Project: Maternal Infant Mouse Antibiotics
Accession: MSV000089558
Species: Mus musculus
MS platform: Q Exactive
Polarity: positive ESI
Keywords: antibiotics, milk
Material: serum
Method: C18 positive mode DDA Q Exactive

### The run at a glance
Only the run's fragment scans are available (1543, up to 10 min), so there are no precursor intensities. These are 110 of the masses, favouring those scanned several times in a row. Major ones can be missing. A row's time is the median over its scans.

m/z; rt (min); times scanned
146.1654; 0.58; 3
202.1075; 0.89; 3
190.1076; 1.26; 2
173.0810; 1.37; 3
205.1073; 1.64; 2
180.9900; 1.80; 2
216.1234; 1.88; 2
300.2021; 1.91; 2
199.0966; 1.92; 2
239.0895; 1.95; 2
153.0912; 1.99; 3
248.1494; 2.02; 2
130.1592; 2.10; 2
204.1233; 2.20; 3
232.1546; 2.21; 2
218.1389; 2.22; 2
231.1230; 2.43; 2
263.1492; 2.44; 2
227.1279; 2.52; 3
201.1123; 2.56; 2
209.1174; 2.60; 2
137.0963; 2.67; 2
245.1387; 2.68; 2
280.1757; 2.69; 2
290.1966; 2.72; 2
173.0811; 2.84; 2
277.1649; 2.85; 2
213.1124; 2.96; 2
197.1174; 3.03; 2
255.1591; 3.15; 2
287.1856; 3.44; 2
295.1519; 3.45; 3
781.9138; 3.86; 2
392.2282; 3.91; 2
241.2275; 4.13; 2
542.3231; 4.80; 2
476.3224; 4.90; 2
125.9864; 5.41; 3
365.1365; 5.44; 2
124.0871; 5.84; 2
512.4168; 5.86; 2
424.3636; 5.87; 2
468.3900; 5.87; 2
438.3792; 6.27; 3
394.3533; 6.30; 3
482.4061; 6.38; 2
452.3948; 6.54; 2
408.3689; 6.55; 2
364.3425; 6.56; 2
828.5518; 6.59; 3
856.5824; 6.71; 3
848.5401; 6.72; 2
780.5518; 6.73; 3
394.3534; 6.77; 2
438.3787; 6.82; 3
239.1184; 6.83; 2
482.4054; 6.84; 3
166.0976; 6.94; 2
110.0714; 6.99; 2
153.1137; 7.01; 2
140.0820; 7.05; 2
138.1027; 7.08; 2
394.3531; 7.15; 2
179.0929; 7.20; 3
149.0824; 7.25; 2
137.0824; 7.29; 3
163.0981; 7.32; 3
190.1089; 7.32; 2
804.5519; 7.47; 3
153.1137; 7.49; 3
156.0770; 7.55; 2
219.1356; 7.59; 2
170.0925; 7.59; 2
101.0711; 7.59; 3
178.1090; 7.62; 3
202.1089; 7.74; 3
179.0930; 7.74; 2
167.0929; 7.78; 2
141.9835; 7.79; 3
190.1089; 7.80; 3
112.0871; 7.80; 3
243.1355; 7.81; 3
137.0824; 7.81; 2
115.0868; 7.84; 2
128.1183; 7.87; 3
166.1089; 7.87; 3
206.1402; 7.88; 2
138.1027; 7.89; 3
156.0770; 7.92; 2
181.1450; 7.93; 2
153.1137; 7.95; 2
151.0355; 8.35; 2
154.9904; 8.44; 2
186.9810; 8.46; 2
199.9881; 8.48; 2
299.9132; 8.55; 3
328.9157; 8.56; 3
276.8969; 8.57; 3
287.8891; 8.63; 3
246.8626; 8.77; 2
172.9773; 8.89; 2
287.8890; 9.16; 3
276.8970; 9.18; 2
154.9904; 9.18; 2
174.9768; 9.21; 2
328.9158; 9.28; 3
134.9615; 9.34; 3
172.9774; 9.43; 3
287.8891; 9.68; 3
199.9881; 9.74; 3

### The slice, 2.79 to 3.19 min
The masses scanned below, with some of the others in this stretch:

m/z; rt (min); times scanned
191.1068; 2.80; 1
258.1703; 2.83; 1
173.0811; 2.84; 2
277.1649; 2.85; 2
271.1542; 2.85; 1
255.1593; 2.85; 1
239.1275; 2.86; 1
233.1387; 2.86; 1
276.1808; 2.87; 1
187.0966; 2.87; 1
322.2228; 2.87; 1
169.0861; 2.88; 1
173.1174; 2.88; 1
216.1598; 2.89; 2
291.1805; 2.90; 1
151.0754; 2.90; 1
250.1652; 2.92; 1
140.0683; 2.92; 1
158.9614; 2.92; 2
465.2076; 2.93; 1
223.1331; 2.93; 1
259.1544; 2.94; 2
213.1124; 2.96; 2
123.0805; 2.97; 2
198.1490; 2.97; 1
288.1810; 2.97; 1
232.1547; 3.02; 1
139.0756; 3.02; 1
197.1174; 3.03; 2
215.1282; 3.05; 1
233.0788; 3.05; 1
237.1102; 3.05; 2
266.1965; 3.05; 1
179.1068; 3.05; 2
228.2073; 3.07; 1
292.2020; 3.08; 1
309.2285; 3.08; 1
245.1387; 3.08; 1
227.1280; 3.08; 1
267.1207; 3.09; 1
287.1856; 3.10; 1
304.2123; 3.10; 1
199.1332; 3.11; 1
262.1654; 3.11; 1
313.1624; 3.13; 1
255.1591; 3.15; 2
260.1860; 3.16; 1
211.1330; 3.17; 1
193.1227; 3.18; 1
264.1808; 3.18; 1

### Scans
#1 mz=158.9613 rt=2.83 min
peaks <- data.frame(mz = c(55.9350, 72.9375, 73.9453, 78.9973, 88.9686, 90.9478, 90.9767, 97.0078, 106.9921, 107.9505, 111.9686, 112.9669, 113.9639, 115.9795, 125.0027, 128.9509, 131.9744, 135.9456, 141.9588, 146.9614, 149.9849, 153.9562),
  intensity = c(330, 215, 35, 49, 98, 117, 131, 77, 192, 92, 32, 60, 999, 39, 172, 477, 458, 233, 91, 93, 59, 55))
Likely salt cluster ion.

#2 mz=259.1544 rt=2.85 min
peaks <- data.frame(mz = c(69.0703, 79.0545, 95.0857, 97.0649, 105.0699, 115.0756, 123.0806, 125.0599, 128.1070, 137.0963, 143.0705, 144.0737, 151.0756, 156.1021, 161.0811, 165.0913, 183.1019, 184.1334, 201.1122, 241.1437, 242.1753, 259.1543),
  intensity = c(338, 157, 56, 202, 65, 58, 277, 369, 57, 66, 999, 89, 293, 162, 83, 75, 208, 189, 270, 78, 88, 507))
Likely formula C13H22O5 ([M+H]+, ion C13H23O5+).
Assigned peaks:
  69.0703 = C5H9+
  79.0545 = C6H7+
  95.0857 = C7H11+
  97.0649 = C6H9O+
  105.0699 = C8H9+
  115.0756 = C6H11O2+
  123.0806 = C8H11O+
  125.0599 = C7H9O2+
  137.0963 = C9H13O+
  143.0705 = C7H11O3+
  161.0811 = C7H13O4+ loss of C6H10O
  165.0913 = C10H13O2+
  183.1019 = C10H15O3+ loss of C3H8O2
  201.1122 = C10H17O4+ loss of C3H6O
  241.1437 = C13H21O4+ loss of H2O
  259.1543 = C13H23O5+ precursor

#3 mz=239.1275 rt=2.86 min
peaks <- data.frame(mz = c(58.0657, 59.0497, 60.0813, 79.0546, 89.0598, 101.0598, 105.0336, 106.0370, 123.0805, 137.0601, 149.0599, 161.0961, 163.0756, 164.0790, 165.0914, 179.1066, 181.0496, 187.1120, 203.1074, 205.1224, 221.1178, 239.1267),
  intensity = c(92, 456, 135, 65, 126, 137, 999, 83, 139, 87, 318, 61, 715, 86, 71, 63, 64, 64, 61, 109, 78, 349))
Ion formula probably C13H19O4+.
Assigned peaks:
  59.0497 = C3H7O+
  79.0546 = C6H7+
  89.0598 = C4H9O2+
  101.0598 = C5H9O2+
  105.0336 = C7H5O+
  123.0805 = C8H11O+
  137.0601 = C8H9O2+
  149.0599 = C9H9O2+ loss of C4H10O2
  161.0961 = C11H13O+ loss of C2H6O3
  163.0756 = C10H11O2+ loss of C3H8O2
  165.0914 = C10H13O2+ loss of C3H6O2
  179.1066 = C11H15O2+ loss of C2H4O2
  181.0496 = C9H9O4+ loss of C4H10
  203.1074 = C13H15O2+ loss of 2 H2O
  221.1178 = C13H17O3+ loss of H2O
  239.1267 = C13H19O4+ precursor

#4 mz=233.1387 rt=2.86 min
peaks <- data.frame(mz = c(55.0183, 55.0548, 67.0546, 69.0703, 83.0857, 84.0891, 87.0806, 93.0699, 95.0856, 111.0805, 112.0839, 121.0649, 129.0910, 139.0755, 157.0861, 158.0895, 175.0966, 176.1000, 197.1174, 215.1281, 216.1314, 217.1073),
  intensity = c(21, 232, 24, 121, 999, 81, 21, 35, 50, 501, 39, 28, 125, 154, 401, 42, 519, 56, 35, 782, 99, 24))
[M+H]+ of C11H20O5; a weak lead is 8-(3-hydroxypropoxy)-8-oxooctanoic acid, O=C(O)CCCCCCC(=O)OCCCO or something close to it.
Assigned peaks:
  55.0548 = C4H7+
  69.0703 = C5H9+
  83.0857 = C6H11+
  95.0856 = C7H11+
  111.0805 = C7H11O+
  129.0910 = C7H13O2+
  139.0755 = C8H11O2+
  157.0861 = C8H13O3+ loss of C3H8O2
  175.0966 = C8H15O4+ loss of C3H6O
  215.1281 = C11H19O4+ loss of H2O
Structure candidates for C11H20O5 [M+H]+, most likely first:
  8-(3-hydroxypropoxy)-8-oxooctanoic acid, O=C(O)CCCCCCC(=O)OCCCO (0.38)
  CC(O)COC(=O)CCCCCCC(=O)O (in silico) (0.04)
  other (0.58)

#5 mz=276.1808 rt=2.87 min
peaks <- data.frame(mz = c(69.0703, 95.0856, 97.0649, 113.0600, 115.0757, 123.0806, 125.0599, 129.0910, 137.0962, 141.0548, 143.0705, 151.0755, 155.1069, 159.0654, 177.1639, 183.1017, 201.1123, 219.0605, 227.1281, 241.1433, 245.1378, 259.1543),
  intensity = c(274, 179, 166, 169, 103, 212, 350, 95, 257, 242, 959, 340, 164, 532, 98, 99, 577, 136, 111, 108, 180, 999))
Appears at about the same time as scan 2, and together they fit one molecule, C13H22O5, as [M+H]+ there and [M+NH4]+ here. The ion is then C13H26NO5+.
Assigned peaks:
  69.0703 = C5H9+
  95.0856 = C7H11+
  97.0649 = C6H9O+
  113.0600 = C6H9O2+
  115.0757 = C6H11O2+
  123.0806 = C8H11O+
  125.0599 = C7H9O2+
  129.0910 = C7H13O2+
  137.0962 = C9H13O+
  141.0548 = C7H9O3+
  143.0705 = C7H11O3+
  151.0755 = C9H11O2+
  155.1069 = C9H15O2+
  159.0654 = C7H11O4+
  183.1017 = C10H15O3+
  201.1123 = C10H17O4+ loss of C3H9NO
  227.1281 = C12H19O4+
  241.1433 = C13H21O4+ loss of H2O + NH3
  245.1378 = C12H21O5+ loss of CH5N
  259.1543 = C13H23O5+ loss of NH3

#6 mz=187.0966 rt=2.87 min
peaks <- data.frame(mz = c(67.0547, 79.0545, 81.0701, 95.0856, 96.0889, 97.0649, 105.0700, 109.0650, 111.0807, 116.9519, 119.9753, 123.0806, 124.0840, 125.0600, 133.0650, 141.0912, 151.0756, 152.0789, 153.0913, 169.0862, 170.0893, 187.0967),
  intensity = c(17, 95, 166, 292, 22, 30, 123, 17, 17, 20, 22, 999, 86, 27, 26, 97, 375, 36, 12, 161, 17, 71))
The ion is C9H15O4+.
Assigned peaks:
  79.0545 = C6H7+
  81.0701 = C6H9+
  95.0856 = C7H11+ loss of C2H4O4
  105.0700 = C8H9+
  123.0806 = C8H11O+ loss of CH2O2 + H2O
  141.0912 = C8H13O2+ loss of CH2O2
  151.0756 = C9H11O2+ loss of 2 H2O
  169.0862 = C9H13O3+ loss of H2O
  187.0967 = C9H15O4+ precursor

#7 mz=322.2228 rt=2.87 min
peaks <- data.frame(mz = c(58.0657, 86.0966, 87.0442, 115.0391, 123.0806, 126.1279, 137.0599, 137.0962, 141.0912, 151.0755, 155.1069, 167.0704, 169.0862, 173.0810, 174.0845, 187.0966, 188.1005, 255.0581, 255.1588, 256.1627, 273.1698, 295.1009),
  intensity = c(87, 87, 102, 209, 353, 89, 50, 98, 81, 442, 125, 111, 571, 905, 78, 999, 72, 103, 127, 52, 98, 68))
Likely formula C15H28O6 ([M+NH4]+, ion C15H32NO6+).
Assigned peaks:
  87.0442 = C4H7O2+
  115.0391 = C5H7O3+
  123.0806 = C8H11O+
  137.0599 = C8H9O2+
  137.0962 = C9H13O+
  141.0912 = C8H13O2+
  151.0755 = C9H11O2+
  155.1069 = C9H15O2+
  167.0704 = C9H11O3+
  169.0862 = C9H13O3+
  173.0810 = C8H13O4+
  255.1588 = C14H23O4+
  273.1698 = C14H25O5+

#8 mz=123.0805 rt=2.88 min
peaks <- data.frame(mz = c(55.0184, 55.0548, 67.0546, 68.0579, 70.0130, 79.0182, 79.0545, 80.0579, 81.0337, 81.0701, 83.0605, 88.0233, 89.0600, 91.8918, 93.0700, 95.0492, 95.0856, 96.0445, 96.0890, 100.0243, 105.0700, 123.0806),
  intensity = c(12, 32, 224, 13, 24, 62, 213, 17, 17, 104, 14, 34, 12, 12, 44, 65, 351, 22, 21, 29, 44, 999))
The ion is C8H11O+.
Assigned peaks:
  55.0548 = C4H7+ loss of C4H4O
  67.0546 = C5H7+ loss of C3H4O
  79.0182 = C5H3O+ loss of C3H8
  79.0545 = C6H7+ loss of C2H4O
  81.0337 = C5H5O+ loss of C3H6
  81.0701 = C6H9+ loss of C2H2O
  93.0700 = C7H9+ loss of CH2O
  95.0492 = C6H7O+ loss of C2H4
  95.0856 = C7H11+ loss of CO
  105.0700 = C8H9+ loss of H2O
  123.0806 = C8H11O+ precursor

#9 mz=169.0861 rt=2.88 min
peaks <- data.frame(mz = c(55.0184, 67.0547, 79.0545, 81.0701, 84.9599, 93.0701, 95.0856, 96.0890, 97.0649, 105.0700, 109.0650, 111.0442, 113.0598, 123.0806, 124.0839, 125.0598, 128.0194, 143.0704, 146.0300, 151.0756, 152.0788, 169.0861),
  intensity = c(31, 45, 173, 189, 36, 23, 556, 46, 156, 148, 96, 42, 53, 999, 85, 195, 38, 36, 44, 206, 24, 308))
The ion is C9H13O3+.
Assigned peaks:
  67.0547 = C5H7+
  79.0545 = C6H7+ loss of C3H6O3
  81.0701 = C6H9+ loss of C3H4O3
  95.0856 = C7H11+ loss of C2H2O3
  97.0649 = C6H9O+ loss of C3H4O2
  105.0700 = C8H9+ loss of CH2O2 + H2O
  109.0650 = C7H9O+ loss of C2H4O2
  111.0442 = C6H7O2+ loss of C3H6O
  113.0598 = C6H9O2+ loss of C3H4O
  123.0806 = C8H11O+ loss of CH2O2
  125.0598 = C7H9O2+ loss of C2H4O
  151.0756 = C9H11O2+ loss of H2O
  169.0861 = C9H13O3+ precursor

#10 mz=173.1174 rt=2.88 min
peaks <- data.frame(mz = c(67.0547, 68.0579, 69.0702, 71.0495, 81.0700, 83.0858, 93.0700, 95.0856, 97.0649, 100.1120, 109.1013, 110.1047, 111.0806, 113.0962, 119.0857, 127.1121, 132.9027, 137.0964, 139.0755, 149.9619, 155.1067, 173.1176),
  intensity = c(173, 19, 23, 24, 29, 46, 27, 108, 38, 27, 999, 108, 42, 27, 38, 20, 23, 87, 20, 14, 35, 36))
Likely formula C9H16O3 ([M+H]+, ion C9H17O3+).
Assigned peaks:
  67.0547 = C5H7+
  83.0858 = C6H11+ loss of C3H6O3
  95.0856 = C7H11+ loss of C2H6O3
  109.1013 = C8H13+ loss of CH2O2 + H2O
  111.0806 = C7H11O+ loss of C2H6O2
  137.0964 = C9H13O+ loss of 2 H2O
  173.1176 = C9H17O3+ precursor

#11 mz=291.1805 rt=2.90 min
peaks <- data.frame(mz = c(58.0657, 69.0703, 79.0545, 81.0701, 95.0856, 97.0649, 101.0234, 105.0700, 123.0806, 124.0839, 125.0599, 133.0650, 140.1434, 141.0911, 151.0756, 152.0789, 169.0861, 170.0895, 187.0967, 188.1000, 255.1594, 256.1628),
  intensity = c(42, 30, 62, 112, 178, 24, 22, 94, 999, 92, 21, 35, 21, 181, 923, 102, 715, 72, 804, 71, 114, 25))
Likely formula C14H26O6 ([M+H]+, ion C14H27O6+).
Assigned peaks:
  79.0545 = C6H7+
  81.0701 = C6H9+
  95.0856 = C7H11+
  105.0700 = C8H9+
  123.0806 = C8H11O+
  141.0911 = C8H13O2+
  151.0756 = C9H11O2+
  187.0967 = C9H15O4+
  255.1594 = C14H23O4+ loss of 2 H2O

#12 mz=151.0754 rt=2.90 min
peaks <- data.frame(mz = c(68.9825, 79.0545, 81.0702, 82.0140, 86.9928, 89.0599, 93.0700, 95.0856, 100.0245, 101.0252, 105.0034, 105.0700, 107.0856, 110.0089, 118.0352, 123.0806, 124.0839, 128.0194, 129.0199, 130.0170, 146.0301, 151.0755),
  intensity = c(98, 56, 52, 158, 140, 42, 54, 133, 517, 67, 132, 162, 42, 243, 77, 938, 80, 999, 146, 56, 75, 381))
The ion is C9H11O2+. Some main peaks are unassigned, so the spectrum may be mixed.

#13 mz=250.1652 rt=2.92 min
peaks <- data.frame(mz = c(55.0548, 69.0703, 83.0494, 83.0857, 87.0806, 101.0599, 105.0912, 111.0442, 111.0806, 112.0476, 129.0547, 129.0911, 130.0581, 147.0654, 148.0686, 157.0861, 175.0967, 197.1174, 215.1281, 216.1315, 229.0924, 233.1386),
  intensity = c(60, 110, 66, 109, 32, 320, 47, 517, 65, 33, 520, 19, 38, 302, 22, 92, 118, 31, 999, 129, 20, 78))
Appears at about the same time as scan 4, and together they fit one molecule, C11H20O5, as [M+H]+ there and [M+NH4]+ here. Without that clue: [M+NH4]+ of C11H20O5; best candidate, uncertain: neopentyl glycol adipate, CC(C)(CO)COC(=O)CCCCC(=O)O. Likely class: Hydroxy acids and derivatives.
Assigned peaks:
  55.0548 = C4H7+
  69.0703 = C5H9+
  83.0494 = C5H7O+
  83.0857 = C6H11+
  101.0599 = C5H9O2+
  105.0912 = C5H13O2+
  111.0442 = C6H7O2+
  111.0806 = C7H11O+
  129.0547 = C6H9O3+
  147.0654 = C6H11O4+
  157.0861 = C8H13O3+
  175.0967 = C8H15O4+ loss of C3H9NO
  215.1281 = C11H19O4+ loss of H2O + NH3
  233.1386 = C11H21O5+ loss of NH3
Structure candidates for C11H20O5 [M+NH4]+, most likely first:
  neopentyl glycol adipate, CC(C)(CO)COC(=O)CCCCC(=O)O (0.64)
  6-(2-hydroxypentoxy)-6-oxohexanoic acid, CCCC(O)COC(=O)CCCCC(=O)O (0.04)
  6-(3-hydroxypentoxy)-6-oxohexanoic acid, CCC(O)CCOC(=O)CCCCC(=O)O (0.04)
  6-(5-hydroxypentoxy)-6-oxohexanoic acid, O=C(O)CCCCC(=O)OCCCCCO (0.03)
  other (0.25)

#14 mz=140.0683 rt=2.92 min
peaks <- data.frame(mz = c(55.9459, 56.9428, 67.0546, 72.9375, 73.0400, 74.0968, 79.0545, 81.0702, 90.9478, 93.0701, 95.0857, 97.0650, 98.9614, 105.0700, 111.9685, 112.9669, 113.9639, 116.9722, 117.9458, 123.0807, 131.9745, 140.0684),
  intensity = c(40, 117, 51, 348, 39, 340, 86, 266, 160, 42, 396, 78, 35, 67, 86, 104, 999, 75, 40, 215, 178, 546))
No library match. Formula: undetermined.

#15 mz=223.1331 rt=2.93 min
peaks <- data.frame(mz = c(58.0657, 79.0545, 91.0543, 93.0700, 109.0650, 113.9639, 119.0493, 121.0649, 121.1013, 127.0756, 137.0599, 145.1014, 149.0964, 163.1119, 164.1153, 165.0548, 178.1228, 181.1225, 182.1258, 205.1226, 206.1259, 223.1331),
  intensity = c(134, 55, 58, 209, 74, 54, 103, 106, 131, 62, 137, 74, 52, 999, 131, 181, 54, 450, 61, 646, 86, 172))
Elutes with scan 2, and the two masses fit one molecule, C13H22O5, as [M+H]+ there and [M+H-2H2O]+ here. The ion is then C13H19O3+.
Assigned peaks:
  79.0545 = C6H7+
  91.0543 = C7H7+
  93.0700 = C7H9+
  109.0650 = C7H9O+
  119.0493 = C8H7O+
  121.0649 = C8H9O+
  121.1013 = C9H13+
  127.0756 = C7H11O2+ loss of C6H8O
  137.0599 = C8H9O2+ loss of C5H10O
  145.1014 = C11H13+ loss of C2H6O3
  149.0964 = C10H13O+ loss of C3H6O2
  163.1119 = C11H15O+ loss of C2H4O2
  165.0548 = C9H9O3+ loss of C4H10
  181.1225 = C11H17O2+ loss of C2H2O
  205.1226 = C13H17O2+ loss of H2O
  223.1331 = C13H19O3+ precursor

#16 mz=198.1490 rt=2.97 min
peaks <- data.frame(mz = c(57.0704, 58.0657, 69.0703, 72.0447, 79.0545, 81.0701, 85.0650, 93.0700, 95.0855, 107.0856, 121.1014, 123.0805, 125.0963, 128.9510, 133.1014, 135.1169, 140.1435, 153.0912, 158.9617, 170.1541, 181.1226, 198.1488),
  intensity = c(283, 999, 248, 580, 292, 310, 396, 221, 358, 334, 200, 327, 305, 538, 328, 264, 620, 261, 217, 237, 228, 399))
The ion is C11H20NO2+.
Assigned peaks:
  57.0704 = C4H9+
  69.0703 = C5H9+
  79.0545 = C6H7+
  81.0701 = C6H9+
  85.0650 = C5H9O+
  93.0700 = C7H9+
  95.0855 = C7H11+
  107.0856 = C8H11+ loss of C3H9NO2
  121.1014 = C9H13+ loss of C2H7NO2
  123.0805 = C8H11O+ loss of C3H9NO
  125.0963 = C8H13O+ loss of C3H7NO
  133.1014 = C10H13+
  135.1169 = C10H15+ loss of CH5NO2
  153.0912 = C9H13O2+ loss of C2H7N
  170.1541 = C10H20NO+ loss of CO
  181.1226 = C11H17O2+ loss of NH3
  198.1488 = C11H20NO2+ precursor

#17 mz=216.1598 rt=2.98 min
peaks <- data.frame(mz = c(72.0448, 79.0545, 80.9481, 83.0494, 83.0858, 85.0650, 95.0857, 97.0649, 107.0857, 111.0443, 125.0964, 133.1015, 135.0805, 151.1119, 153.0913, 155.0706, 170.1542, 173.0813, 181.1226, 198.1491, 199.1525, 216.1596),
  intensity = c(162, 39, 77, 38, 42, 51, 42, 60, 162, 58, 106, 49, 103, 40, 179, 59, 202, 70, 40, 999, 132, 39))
Likely formula C11H21NO3 ([M+H]+, ion C11H22NO3+).
Assigned peaks:
  72.0448 = C3H6NO+
  83.0858 = C6H11+
  85.0650 = C5H9O+
  95.0857 = C7H11+
  97.0649 = C6H9O+
  107.0857 = C8H11+
  111.0443 = C6H7O2+
  125.0964 = C8H13O+ loss of C3H9NO2
  133.1015 = C10H13+
  135.0805 = C9H11O+
  153.0913 = C9H13O2+
  170.1542 = C10H20NO+ loss of CH2O2
  181.1226 = C11H17O2+ loss of H2O + NH3
  198.1491 = C11H20NO2+ loss of H2O
  216.1596 = C11H22NO3+ precursor
Structure candidates for C11H21NO3 [M+H]+, most likely first:
  CN(C)C(=O)CCCCCCCC(=O)O (in silico) (0.19)
  Ala-C8:0, CCCCCCCC(=O)NC(C)C(=O)O (0.03)
  other (0.78)

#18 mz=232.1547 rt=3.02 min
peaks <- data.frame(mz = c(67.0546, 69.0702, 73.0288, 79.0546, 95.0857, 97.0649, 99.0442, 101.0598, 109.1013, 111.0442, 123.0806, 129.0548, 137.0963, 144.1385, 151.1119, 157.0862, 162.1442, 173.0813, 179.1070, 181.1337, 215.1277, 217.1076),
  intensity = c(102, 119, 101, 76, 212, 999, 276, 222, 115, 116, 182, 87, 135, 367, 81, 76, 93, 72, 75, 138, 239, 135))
The ion is C11H22NO4+.
Assigned peaks:
  67.0546 = C5H7+
  69.0702 = C5H9+
  73.0288 = C3H5O2+
  79.0546 = C6H7+
  95.0857 = C7H11+
  97.0649 = C6H9O+
  99.0442 = C5H7O2+
  101.0598 = C5H9O2+
  109.1013 = C8H13+
  111.0442 = C6H7O2+
  123.0806 = C8H11O+
  129.0548 = C6H9O3+
  137.0963 = C9H13O+
  151.1119 = C10H15O+
  157.0862 = C8H13O3+ loss of C3H9NO
  173.0813 = C8H13O4+ loss of C3H9N
  179.1070 = C11H15O2+ loss of 2 H2O + NH3
  215.1277 = C11H19O4+ loss of NH3

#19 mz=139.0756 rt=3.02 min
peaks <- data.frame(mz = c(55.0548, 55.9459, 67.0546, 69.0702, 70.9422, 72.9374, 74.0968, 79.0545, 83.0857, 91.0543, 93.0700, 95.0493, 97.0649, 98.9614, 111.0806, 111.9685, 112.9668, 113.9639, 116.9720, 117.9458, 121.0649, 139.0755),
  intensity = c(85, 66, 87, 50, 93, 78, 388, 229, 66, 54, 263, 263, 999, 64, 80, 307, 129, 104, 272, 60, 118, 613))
The ion is C8H11O2+.
Assigned peaks:
  55.0548 = C4H7+ loss of C4H4O2
  67.0546 = C5H7+ loss of C3H4O2
  69.0702 = C5H9+ loss of C3H2O2
  79.0545 = C6H7+ loss of C2H4O2
  83.0857 = C6H11+ loss of C2O2
  91.0543 = C7H7+ loss of CH4O2
  93.0700 = C7H9+ loss of CH2O2
  95.0493 = C6H7O+ loss of C2H4O
  97.0649 = C6H9O+ loss of C2H2O
  111.0806 = C7H11O+ loss of CO
  121.0649 = C8H9O+ loss of H2O
  139.0755 = C8H11O2+ precursor

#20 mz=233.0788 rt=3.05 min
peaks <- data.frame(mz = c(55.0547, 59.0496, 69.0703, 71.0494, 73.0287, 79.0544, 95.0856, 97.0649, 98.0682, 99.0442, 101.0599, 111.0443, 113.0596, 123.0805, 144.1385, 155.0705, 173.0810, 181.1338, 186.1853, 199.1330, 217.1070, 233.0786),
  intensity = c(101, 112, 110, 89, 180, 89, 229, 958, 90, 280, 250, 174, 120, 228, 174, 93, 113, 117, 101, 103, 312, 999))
Likely formula C11H14O4 ([M+Na]+, ion C11H14NaO4+). Likely class: Benzene and substituted derivatives. This ion alone may not settle the call.
Assigned peaks:
  55.0547 = C4H7+
  59.0496 = C3H7O+
  69.0703 = C5H9+
  71.0494 = C4H7O+
  73.0287 = C3H5O2+
  79.0544 = C6H7+
  95.0856 = C7H11+
  97.0649 = C6H9O+
  99.0442 = C5H7O2+
  101.0599 = C5H9O2+
  111.0443 = C6H7O2+
  113.0596 = C6H9O2+
  123.0805 = C8H11O+
  155.0705 = C8H11O3+ loss of C3H3NaO
  173.0810 = C8H13O4+ loss of C3HNa
  233.0786 = C11H14NaO4+ precursor

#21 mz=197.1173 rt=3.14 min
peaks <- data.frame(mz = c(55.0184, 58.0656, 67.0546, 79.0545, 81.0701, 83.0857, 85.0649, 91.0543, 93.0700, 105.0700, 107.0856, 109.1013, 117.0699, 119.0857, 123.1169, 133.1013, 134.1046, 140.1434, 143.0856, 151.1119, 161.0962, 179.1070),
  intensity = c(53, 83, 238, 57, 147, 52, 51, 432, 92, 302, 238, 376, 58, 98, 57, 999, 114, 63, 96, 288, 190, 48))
The ion is C11H17O3+.
Assigned peaks:
  55.0184 = C3H3O+
  67.0546 = C5H7+
  79.0545 = C6H7+
  81.0701 = C6H9+
  83.0857 = C6H11+
  85.0649 = C5H9O+
  91.0543 = C7H7+
  93.0700 = C7H9+
  105.0700 = C8H9+ loss of C3H8O3
  107.0856 = C8H11+ loss of C3H6O3
  109.1013 = C8H13+ loss of C3H4O3
  117.0699 = C9H9+
  119.0857 = C9H11+ loss of C2H6O3
  123.1169 = C9H15+ loss of C2H2O3
  133.1013 = C10H13+ loss of CH2O2 + H2O
  143.0856 = C11H11+ loss of 3 H2O
  151.1119 = C10H15O+ loss of CH2O2
  161.0962 = C11H13O+ loss of 2 H2O
  179.1070 = C11H15O2+ loss of H2O
Structure candidates for C11H16O3 [M+H]+, most likely first:
  Loliolide, CC1(C)CC(O)CC2(C)OC(=O)C=C12 (0.27)
  1-oxacyclododec-9-ene-2,12-dione, O=C1CC=CCCCCCCC(=O)O1 (0.04)
  other (0.69)

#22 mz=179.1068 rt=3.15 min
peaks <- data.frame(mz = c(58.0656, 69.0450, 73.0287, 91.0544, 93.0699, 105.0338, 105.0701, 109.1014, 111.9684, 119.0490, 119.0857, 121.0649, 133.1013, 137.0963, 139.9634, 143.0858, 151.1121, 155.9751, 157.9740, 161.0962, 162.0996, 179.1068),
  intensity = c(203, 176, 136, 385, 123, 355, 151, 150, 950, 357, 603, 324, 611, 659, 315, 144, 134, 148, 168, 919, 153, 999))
Likely formula C11H14O2 ([M+H]+, ion C11H15O2+).
Assigned peaks:
  73.0287 = C3H5O2+
  91.0544 = C7H7+ loss of C4H8O2
  93.0699 = C7H9+ loss of C4H6O2
  105.0338 = C7H5O+ loss of C4H10O
  105.0701 = C8H9+ loss of C3H6O2
  109.1014 = C8H13+ loss of C3H2O2
  119.0490 = C8H7O+ loss of C3H8O
  119.0857 = C9H11+ loss of C2H4O2
  121.0649 = C8H9O+ loss of C3H6O
  133.1013 = C10H13+ loss of CH2O2
  137.0963 = C9H13O+ loss of C2H2O
  143.0858 = C11H11+ loss of 2 H2O
  151.1121 = C10H15O+ loss of CO
  161.0962 = C11H13O+ loss of H2O
  179.1068 = C11H15O2+ precursor

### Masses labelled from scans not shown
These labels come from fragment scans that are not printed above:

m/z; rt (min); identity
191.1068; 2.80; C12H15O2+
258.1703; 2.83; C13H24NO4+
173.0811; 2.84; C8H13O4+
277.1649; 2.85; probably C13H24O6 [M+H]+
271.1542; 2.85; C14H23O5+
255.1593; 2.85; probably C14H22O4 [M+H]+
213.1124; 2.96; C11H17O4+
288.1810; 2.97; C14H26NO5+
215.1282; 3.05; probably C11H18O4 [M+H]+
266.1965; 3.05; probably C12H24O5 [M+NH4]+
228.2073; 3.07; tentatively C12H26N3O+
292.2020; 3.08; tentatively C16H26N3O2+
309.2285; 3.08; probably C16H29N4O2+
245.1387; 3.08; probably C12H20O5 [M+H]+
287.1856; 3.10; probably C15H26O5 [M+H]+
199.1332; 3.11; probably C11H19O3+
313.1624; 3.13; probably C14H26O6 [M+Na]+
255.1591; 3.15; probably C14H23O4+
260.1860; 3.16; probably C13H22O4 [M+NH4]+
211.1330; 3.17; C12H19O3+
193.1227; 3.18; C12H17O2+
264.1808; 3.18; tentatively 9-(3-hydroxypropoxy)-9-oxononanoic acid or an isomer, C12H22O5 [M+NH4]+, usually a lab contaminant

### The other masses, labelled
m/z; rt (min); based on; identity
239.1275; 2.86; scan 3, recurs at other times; tentatively C13H19O4+ (perhaps background, or a peak's tail)
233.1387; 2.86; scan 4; tentatively 8-(3-hydroxypropoxy)-8-oxooctanoic acid or an isomer, C11H20O5 [M+H]+
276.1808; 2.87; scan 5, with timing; probably [M+NH4]+ of the molecule that gives 259.1544 (C13H22O5)
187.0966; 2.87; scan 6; C9H15O4+
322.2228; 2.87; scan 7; probably C15H28O6 [M+NH4]+
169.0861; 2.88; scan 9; C9H13O3+
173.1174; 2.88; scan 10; probably C9H16O3 [M+H]+
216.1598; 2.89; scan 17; probably C11H21NO3 [M+H]+
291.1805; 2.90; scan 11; probably C14H26O6 [M+H]+
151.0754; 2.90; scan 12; probably C9H11O2+ (the spectrum may be mixed)
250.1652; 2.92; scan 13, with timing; tentatively neopentyl glycol adipate, C11H20O5 [M+NH4]+, usually a lab contaminant, though it may just be [M+NH4]+ of the molecule that gives 233.1387 (tentatively 8-(3-hydroxypropoxy)-8-oxooctanoic acid or an isomer)
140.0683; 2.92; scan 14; unassigned
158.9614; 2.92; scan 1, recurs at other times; probably a salt cluster ion (perhaps background, or a peak's tail)
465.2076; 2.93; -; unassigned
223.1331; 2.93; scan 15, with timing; probably [M+H-2H2O]+ of the molecule that gives 259.1544 (C13H22O5)
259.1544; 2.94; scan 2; probably C13H22O5 [M+H]+
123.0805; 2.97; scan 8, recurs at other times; C8H11O+ (perhaps background, or a peak's tail)
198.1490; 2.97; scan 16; C11H20NO2+
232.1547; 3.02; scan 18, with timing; probably [M+NH4]+ of the molecule that gives 215.1282 (C11H18O4)
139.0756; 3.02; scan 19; C8H11O2+
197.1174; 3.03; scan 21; C11H17O3+
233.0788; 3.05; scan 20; probably C11H14O4 [M+Na]+
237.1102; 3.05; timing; probably [M+Na]+ of the molecule that gives 215.1282 (C11H18O4)
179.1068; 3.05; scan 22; probably C11H14O2 [M+H]+
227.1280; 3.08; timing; probably [M+H-H2O]+ of the molecule that gives 245.1387 (C12H20O5)
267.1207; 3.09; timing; probably [M+Na]+ of the molecule that gives 245.1387 (C12H20O5)
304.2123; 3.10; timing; probably [M+NH4]+ of the molecule that gives 287.1856 (C15H26O5)
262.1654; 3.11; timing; probably [M+NH4]+ of the molecule that gives 245.1387 (C12H20O5)

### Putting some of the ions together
- At 2.94 min, 3 masses probably come from one molecule, C13H22O5: 259.1544 [M+H]+, 276.1808 [M+NH4]+ and 223.1331 [M+H-2H2O]+.
- At 3.05 min, 3 masses probably come from one molecule, C11H18O4: 215.1282 [M+H]+, 237.1102 [M+Na]+ and 232.1547 [M+NH4]+.
- At 3.08 min, 4 masses probably come from one molecule, C12H20O5: 245.1387 [M+H]+, 267.1207 [M+Na]+, 262.1654 [M+NH4]+ and 227.1280 [M+H-H2O]+.
- At 3.10 min, 2 masses probably come from one molecule, C15H26O5: 287.1856 [M+H]+ and 304.2123 [M+NH4]+.